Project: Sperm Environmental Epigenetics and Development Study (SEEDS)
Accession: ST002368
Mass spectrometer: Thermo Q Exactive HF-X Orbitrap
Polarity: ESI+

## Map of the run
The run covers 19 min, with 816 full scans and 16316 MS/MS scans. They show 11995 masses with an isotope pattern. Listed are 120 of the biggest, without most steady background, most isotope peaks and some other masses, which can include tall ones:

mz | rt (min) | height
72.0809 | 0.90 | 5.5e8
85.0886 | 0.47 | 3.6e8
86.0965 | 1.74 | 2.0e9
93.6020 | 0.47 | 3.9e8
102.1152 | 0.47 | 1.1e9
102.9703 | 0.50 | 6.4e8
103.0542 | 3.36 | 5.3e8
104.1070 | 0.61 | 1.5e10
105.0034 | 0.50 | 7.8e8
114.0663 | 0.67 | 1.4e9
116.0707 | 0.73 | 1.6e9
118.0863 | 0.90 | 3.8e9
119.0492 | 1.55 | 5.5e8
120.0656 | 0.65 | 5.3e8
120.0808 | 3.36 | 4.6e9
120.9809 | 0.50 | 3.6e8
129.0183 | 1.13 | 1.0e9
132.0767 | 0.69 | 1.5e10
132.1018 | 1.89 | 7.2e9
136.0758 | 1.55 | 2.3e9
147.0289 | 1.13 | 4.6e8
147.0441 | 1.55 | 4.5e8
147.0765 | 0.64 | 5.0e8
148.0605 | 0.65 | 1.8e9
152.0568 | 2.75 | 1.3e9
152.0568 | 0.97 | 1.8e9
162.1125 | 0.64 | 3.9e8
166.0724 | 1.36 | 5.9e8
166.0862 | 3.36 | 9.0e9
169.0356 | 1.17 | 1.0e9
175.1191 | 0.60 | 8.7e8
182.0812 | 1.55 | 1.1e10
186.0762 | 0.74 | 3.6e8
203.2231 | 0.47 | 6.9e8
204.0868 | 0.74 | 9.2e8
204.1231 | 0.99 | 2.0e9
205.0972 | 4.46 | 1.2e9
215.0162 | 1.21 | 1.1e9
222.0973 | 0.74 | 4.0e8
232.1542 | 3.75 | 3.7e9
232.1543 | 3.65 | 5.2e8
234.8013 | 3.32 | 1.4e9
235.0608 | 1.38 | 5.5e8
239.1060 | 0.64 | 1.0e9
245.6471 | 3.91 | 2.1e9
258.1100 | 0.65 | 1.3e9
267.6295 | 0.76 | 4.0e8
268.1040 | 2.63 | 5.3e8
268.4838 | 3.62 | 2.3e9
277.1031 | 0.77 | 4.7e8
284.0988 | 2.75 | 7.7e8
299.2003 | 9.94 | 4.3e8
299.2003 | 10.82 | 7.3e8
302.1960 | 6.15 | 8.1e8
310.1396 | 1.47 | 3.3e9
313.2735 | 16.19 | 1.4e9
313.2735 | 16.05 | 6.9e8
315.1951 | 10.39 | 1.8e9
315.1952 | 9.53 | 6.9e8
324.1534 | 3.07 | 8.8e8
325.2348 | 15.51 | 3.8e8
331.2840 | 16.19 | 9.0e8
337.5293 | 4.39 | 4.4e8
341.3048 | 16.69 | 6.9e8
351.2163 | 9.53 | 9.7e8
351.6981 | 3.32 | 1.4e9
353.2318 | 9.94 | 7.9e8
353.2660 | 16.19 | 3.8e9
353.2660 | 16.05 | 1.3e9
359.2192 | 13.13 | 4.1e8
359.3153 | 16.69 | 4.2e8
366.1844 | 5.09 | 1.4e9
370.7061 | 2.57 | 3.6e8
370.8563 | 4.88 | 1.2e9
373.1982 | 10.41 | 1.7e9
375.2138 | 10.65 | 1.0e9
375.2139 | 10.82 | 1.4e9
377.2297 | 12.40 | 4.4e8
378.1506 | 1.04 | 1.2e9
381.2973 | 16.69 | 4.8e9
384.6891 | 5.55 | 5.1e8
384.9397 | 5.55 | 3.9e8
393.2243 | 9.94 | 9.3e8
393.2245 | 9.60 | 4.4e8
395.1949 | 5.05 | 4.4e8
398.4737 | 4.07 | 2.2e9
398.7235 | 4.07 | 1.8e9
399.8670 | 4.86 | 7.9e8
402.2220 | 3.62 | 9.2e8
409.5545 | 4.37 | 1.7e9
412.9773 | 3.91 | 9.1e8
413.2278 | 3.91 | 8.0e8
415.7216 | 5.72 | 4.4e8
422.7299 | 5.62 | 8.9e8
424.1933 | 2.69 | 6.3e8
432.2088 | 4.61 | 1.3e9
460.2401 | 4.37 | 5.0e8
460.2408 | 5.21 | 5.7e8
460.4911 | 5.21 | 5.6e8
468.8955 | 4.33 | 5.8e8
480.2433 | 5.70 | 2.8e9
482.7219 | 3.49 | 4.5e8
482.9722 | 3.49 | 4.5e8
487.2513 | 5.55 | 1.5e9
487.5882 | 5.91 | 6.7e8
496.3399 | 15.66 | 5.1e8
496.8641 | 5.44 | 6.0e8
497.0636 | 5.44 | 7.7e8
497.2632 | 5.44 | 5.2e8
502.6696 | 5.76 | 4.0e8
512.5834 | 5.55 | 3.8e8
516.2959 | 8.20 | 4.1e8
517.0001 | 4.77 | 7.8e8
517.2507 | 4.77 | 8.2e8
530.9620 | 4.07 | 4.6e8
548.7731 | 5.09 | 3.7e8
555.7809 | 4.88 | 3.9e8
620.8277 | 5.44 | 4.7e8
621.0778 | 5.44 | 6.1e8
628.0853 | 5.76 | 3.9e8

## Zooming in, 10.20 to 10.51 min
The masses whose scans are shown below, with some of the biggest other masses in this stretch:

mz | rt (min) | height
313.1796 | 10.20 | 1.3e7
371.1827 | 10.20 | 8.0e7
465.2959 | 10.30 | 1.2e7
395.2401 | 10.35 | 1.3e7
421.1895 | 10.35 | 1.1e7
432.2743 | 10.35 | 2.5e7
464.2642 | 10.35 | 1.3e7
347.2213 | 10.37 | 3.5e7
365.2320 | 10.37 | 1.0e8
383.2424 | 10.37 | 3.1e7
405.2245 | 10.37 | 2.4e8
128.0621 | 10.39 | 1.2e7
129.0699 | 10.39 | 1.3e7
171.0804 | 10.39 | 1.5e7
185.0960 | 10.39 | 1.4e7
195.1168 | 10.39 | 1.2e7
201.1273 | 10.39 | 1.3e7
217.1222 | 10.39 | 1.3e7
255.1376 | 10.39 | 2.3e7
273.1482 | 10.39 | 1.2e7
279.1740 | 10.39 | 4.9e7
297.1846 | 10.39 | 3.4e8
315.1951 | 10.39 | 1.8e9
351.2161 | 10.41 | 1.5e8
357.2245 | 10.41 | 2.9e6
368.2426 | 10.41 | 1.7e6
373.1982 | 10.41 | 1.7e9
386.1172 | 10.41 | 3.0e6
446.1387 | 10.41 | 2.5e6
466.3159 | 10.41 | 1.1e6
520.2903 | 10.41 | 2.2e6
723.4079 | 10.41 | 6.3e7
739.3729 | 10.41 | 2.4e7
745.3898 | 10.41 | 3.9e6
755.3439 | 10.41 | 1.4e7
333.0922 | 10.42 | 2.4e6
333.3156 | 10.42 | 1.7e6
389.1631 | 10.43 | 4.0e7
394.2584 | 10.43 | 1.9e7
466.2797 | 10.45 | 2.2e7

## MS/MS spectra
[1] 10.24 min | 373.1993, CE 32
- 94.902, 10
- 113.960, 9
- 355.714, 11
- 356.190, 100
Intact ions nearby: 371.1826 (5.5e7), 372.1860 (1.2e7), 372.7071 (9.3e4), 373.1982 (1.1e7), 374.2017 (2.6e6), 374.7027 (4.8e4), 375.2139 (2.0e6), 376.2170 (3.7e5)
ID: The ion is C20H30NaO5+. A better scan would help confirm this. Some main peaks are unassigned, so the spectrum may be mixed.

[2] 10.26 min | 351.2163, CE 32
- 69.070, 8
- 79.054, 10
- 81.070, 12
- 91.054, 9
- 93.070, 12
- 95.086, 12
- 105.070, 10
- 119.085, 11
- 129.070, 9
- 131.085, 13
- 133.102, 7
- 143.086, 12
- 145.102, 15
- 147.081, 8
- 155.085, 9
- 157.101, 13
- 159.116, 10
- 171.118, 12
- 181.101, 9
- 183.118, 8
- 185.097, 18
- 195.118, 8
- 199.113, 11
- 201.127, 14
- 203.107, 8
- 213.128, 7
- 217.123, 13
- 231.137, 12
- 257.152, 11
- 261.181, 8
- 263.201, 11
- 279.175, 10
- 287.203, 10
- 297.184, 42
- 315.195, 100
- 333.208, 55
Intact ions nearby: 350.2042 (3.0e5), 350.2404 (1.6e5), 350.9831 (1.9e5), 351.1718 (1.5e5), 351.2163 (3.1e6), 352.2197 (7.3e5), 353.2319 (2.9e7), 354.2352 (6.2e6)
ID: Comes out with scan 1, and together they fit one molecule, C20H30O5, as [M+Na]+ there and [M+H]+ here. That would make the ion C20H31O5+.
Peaks:
69.070: C5H9+
79.054: C6H7+
81.070: C6H9+
91.054: C7H7+
93.070: C7H9+
95.086: C7H11+
105.070: C8H9+
119.085: C9H11+
129.070: C10H9+
131.085: C10H11+
133.102: C10H13+
143.086: C11H11+
145.102: C11H13+
147.081: C10H11O+
155.085: C12H11+
157.101: C12H13+
159.116: C12H15+
181.101: C14H13+
185.097: C13H13O+
201.127: C14H17O+
203.107: C13H15O2+
217.123: C14H17O2+
231.137: C15H19O2+
263.201: C17H27O2+ (loss of C3H4O3)
279.175: C20H23O+
297.184: C20H25O2+ (loss of 3 H2O)
315.195: C20H27O3+ (loss of 2 H2O)

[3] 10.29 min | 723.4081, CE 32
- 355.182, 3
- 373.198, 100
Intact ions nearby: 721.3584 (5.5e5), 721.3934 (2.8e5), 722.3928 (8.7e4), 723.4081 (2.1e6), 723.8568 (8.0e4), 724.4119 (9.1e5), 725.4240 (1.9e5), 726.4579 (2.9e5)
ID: Comes out with scan 2, and the two masses fit one molecule, C20H30O5, as [M+H]+ there and [2M+Na]+ here. The ion is then C40H60NaO10+.
Peaks:
373.198: C20H30NaO5+

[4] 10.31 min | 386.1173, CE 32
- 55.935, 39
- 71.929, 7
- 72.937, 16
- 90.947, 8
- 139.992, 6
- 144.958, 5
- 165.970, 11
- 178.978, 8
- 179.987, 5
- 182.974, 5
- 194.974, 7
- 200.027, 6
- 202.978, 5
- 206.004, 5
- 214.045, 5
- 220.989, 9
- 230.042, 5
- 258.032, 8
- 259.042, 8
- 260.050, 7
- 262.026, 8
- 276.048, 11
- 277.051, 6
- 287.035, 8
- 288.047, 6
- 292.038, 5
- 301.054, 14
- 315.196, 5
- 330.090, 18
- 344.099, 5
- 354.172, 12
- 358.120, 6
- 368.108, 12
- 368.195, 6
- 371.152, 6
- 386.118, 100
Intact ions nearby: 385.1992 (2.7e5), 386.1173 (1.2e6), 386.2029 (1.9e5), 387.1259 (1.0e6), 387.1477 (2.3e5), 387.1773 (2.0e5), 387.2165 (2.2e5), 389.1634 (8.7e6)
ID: Mass differences fit H2O to 368.108.

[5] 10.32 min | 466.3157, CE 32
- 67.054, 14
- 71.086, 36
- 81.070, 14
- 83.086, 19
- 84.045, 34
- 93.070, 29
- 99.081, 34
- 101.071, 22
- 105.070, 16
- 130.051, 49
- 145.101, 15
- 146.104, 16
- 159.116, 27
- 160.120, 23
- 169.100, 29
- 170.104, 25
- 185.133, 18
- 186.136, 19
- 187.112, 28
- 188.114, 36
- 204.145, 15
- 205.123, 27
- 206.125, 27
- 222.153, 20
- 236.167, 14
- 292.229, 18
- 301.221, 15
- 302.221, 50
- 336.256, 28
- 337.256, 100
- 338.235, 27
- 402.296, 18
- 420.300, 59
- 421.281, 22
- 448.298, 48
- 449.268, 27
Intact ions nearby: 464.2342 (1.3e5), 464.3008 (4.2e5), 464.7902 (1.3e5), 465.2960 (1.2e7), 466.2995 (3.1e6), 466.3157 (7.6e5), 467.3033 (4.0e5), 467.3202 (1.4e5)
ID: By mass alone: 145.101 C11H13+, 130.051 C5H8NO3+, 105.070 C8H9+, 101.071 C4H9N2O+, 99.081 C6H11O+, 93.070 C7H9+, 84.045 C4H6NO+, 83.086 C6H11+, 81.070 C6H9+, 71.086 C5H11+, 67.054 C5H7+. Possible markers: 84.045 (glutamate or glutamine fragment). The spectrum may be mixed.

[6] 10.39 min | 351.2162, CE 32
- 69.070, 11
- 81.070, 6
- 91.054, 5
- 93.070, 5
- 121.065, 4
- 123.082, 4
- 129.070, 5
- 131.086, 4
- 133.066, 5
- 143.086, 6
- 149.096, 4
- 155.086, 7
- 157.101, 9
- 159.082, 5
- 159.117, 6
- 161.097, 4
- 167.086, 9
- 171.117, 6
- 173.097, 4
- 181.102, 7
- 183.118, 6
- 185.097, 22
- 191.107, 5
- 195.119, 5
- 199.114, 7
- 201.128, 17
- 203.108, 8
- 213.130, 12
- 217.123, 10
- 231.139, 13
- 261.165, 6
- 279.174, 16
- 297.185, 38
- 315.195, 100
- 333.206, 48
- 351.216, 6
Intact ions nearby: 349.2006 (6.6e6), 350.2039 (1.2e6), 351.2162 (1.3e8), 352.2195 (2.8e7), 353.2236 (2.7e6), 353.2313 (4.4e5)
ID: Appears at about the same time as scan 1, and the two masses fit one molecule, C20H30O5, as [M+Na]+ there and [M+H]+ here. That would make the ion C20H31O5+.
Peaks:
69.070: C5H9+
81.070: C6H9+
91.054: C7H7+
93.070: C7H9+
129.070: C10H9+
133.066: C9H9O+
143.086: C11H11+
155.086: C12H11+
157.101: C12H13+
159.117: C12H15+
167.086: C13H11+
171.117: C13H15+
183.118: C14H15+
185.097: C13H13O+
191.107: C12H15O2+
201.128: C14H17O+
203.108: C13H15O2+
217.123: C14H17O2+
231.139: C15H19O2+
261.165: C20H21+
279.174: C20H23O+
297.185: C20H25O2+ (loss of 3 H2O)
315.195: C20H27O3+ (loss of 2 H2O)
333.206: C20H29O4+ (loss of H2O)
351.216: C20H31O5+ (precursor)

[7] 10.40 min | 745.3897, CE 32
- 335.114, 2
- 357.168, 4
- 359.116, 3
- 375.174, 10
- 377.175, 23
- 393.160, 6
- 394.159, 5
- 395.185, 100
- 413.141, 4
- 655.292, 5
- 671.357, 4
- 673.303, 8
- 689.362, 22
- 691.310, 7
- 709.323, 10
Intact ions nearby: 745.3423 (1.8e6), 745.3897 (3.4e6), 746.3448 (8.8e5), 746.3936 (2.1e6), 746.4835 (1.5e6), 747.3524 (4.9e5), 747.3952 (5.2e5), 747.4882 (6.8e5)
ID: No confident match or formula.

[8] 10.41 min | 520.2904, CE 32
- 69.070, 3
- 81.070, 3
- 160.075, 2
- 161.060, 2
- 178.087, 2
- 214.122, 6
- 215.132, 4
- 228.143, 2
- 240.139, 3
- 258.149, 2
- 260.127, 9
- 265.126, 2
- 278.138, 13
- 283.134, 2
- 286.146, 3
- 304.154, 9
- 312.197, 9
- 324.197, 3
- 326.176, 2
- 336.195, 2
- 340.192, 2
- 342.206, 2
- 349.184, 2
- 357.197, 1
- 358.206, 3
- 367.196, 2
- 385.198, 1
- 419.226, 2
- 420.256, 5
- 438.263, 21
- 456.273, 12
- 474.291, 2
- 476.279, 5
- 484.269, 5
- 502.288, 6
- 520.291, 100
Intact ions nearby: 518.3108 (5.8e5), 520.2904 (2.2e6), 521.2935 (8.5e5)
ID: Ion formula probably C28H42NO8+. Estimated probability 0.85.
Peaks:
69.070: C5H9+
81.070: C6H9+
160.075: C10H10NO+
161.060: C10H9O2+
214.122: C14H16NO+
240.139: C16H18NO+
258.149: C16H20NO2+
278.138: C15H20NO4+
283.134: C18H19O3+
304.154: C17H22NO4+
312.197: C20H26NO2+
324.197: C21H26NO2+
326.176: C20H24NO3+
340.192: C21H26NO3+
342.206: C21H28NO3+
438.263: C27H36NO4+
456.273: C24H40O8+•
476.279: C27H40O7+•
484.269: C28H38NO6+ (loss of 2 H2O)
520.291: C28H42NO8+ (precursor)

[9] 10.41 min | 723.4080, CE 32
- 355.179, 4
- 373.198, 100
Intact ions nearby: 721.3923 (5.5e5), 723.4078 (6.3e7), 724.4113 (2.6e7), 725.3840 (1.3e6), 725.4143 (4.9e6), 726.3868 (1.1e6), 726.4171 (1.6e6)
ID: Elutes with scan 2, and together they fit one molecule, C20H30O5, as [M+H]+ there and [2M+Na]+ here. That would make the ion C40H60NaO10+.
Peaks:
373.198: C20H30NaO5+

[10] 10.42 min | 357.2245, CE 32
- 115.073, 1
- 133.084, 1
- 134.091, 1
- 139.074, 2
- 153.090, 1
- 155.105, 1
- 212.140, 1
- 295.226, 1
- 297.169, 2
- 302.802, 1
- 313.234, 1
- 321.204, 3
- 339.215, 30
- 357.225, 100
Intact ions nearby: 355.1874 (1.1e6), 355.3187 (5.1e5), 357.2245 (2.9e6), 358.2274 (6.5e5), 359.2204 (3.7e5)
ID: Ion formula probably C17H34NaO6+. Estimated probability 0.66.
Peaks:
139.074: C6H12NaO2+
339.215: C17H32NaO5+ (loss of H2O)
357.225: C17H34NaO6+ (precursor)

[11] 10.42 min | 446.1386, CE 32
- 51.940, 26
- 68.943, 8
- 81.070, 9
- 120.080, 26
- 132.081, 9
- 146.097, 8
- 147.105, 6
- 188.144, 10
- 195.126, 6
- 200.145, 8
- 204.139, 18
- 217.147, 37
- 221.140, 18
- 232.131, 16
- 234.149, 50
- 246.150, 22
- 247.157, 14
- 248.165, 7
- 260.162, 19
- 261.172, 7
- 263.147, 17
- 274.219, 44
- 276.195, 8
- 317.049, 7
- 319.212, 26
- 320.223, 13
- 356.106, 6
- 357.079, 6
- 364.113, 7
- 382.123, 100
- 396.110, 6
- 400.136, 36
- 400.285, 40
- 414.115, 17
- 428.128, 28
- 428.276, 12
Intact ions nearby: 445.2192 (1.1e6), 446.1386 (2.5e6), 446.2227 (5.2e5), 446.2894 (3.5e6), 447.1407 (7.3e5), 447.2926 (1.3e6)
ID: Mass differences fit CH2O2 + H2O to 382.123. By mass alone: 132.081 C9H10N+, 120.080 C8H10N+, 81.070 C6H9+. Possible markers: 120.080 (phenylalanine immonium). The spectrum may be mixed.

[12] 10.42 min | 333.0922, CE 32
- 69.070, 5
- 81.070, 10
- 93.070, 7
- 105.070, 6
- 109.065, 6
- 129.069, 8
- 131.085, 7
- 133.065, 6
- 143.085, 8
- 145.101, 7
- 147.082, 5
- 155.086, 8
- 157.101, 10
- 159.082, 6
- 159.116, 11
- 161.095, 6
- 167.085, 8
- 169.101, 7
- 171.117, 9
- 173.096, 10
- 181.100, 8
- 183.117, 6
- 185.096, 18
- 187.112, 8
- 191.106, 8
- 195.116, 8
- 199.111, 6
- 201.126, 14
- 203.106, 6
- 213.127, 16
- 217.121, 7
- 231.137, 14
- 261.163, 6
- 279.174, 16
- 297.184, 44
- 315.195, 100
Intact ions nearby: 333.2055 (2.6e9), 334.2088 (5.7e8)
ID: By mass alone: 171.117 C13H15+, 169.101 C13H13+, 155.086 C12H11+, 143.085 C11H11+, 109.065 C7H9O+, 105.070 C8H9+, 93.070 C7H9+, 81.070 C6H9+, 69.070 C5H9+. The spectrum may be mixed.

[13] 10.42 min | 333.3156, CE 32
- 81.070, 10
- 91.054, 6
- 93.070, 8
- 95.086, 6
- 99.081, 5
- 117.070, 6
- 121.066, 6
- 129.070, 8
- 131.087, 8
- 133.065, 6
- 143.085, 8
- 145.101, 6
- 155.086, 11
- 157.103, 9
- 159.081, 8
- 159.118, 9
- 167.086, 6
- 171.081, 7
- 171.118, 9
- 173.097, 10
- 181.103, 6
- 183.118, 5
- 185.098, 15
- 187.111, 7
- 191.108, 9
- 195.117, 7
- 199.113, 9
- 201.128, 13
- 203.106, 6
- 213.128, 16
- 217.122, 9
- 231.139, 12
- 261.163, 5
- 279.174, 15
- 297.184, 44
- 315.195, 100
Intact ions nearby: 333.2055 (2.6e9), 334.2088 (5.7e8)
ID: By mass alone: 129.070 C10H9+, 117.070 C9H9+, 99.081 C6H11O+, 95.086 C7H11+, 93.070 C7H9+, 91.054 C7H7+, 81.070 C6H9+. The spectrum may be mixed.

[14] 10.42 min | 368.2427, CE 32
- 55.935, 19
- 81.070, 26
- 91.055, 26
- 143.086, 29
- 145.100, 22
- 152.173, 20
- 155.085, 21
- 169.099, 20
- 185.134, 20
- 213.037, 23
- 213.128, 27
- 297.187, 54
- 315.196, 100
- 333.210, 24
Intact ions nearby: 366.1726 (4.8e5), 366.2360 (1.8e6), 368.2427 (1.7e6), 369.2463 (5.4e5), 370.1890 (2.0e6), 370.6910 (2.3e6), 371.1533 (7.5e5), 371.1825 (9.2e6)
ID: Elutes with scan 1, and the two masses fit one molecule, C20H30O5, as [M+Na]+ there and [M+NH4]+ here. That would make the ion C20H34NO5+.
Peaks:
81.070: C6H9+
91.055: C7H7+
143.086: C11H11+
145.100: C11H13+
155.085: C12H11+
315.196: C20H27O3+ (loss of 2 H2O + NH3)

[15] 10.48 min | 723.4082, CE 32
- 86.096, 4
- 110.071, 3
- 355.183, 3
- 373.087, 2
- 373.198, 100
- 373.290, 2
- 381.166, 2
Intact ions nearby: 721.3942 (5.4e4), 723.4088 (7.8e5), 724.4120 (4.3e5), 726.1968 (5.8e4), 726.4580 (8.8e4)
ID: This mass peaks at the same time as that of scan 2, and the two masses fit one molecule, C20H30O5, as [M+H]+ there and [2M+Na]+ here. So this ion is probably C40H60NaO10+.
Peaks:
373.198: C20H30NaO5+

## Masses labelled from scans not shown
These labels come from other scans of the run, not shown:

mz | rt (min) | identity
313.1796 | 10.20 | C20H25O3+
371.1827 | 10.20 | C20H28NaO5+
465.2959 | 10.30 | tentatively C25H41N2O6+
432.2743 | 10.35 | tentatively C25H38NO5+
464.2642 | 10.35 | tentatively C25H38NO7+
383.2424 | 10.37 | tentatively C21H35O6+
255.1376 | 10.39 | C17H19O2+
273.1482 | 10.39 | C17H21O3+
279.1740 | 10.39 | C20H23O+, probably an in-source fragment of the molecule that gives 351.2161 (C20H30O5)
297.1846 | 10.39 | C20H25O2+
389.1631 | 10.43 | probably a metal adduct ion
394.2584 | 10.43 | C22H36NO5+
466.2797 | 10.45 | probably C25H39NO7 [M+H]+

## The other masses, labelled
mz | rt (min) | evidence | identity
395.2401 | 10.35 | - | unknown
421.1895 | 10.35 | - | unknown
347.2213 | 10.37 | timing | probably [M+H-2H2O]+ of the molecule that gives 383.2424 (tentatively C21H34O6)
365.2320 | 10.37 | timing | probably [M+H-H2O]+ of the molecule that gives 383.2424 (tentatively C21H34O6)
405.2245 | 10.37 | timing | probably [M+Na]+ of the molecule that gives 383.2424 (tentatively C21H34O6)
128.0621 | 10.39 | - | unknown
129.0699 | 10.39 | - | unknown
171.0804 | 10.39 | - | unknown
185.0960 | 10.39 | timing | probably an in-source fragment of the molecule that gives 351.2161 (C20H30O5)
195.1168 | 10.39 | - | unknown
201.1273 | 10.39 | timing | probably an in-source fragment of the molecule that gives 351.2161 (C20H30O5)
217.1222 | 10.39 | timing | probably an in-source fragment of the molecule that gives 351.2161 (C20H30O5)
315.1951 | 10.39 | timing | probably [M+H-2H2O]+ of the molecule that gives 351.2161 (C20H30O5)
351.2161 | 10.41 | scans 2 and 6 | probably C20H30O5 [M+H]+
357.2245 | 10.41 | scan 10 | tentatively C17H34NaO6+
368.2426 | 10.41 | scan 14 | C20H34NO5+
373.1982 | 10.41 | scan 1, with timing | probably [M+Na]+ of the molecule that gives 351.2161 (C20H30O5)
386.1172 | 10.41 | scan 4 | unknown
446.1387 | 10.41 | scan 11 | unknown
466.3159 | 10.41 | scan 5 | unknown
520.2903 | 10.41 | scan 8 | tentatively C28H42NO8+
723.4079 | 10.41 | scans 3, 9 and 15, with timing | probably [2M+Na]+ of the molecule that gives 351.2161 (C20H30O5)
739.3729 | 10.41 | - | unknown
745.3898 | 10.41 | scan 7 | unknown
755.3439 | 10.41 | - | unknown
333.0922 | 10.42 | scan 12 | unknown
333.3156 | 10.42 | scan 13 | unknown

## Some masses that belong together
- At 10.37 min, 4 masses probably come from one molecule, C21H34O6: 383.2424 [M+H]+, 405.2245 [M+Na]+, 365.2320 [M+H-H2O]+ and 347.2213 [M+H-2H2O]+.
- At 10.41 min, 8 masses probably come from one molecule, C20H30O5: 351.2161 [M+H]+, 373.1982 [M+Na]+, 315.1951 [M+H-2H2O]+, 723.4079 [2M+Na]+, 185.0960 fragment, 201.1273 fragment, 217.1222 fragment and 279.1740 fragment.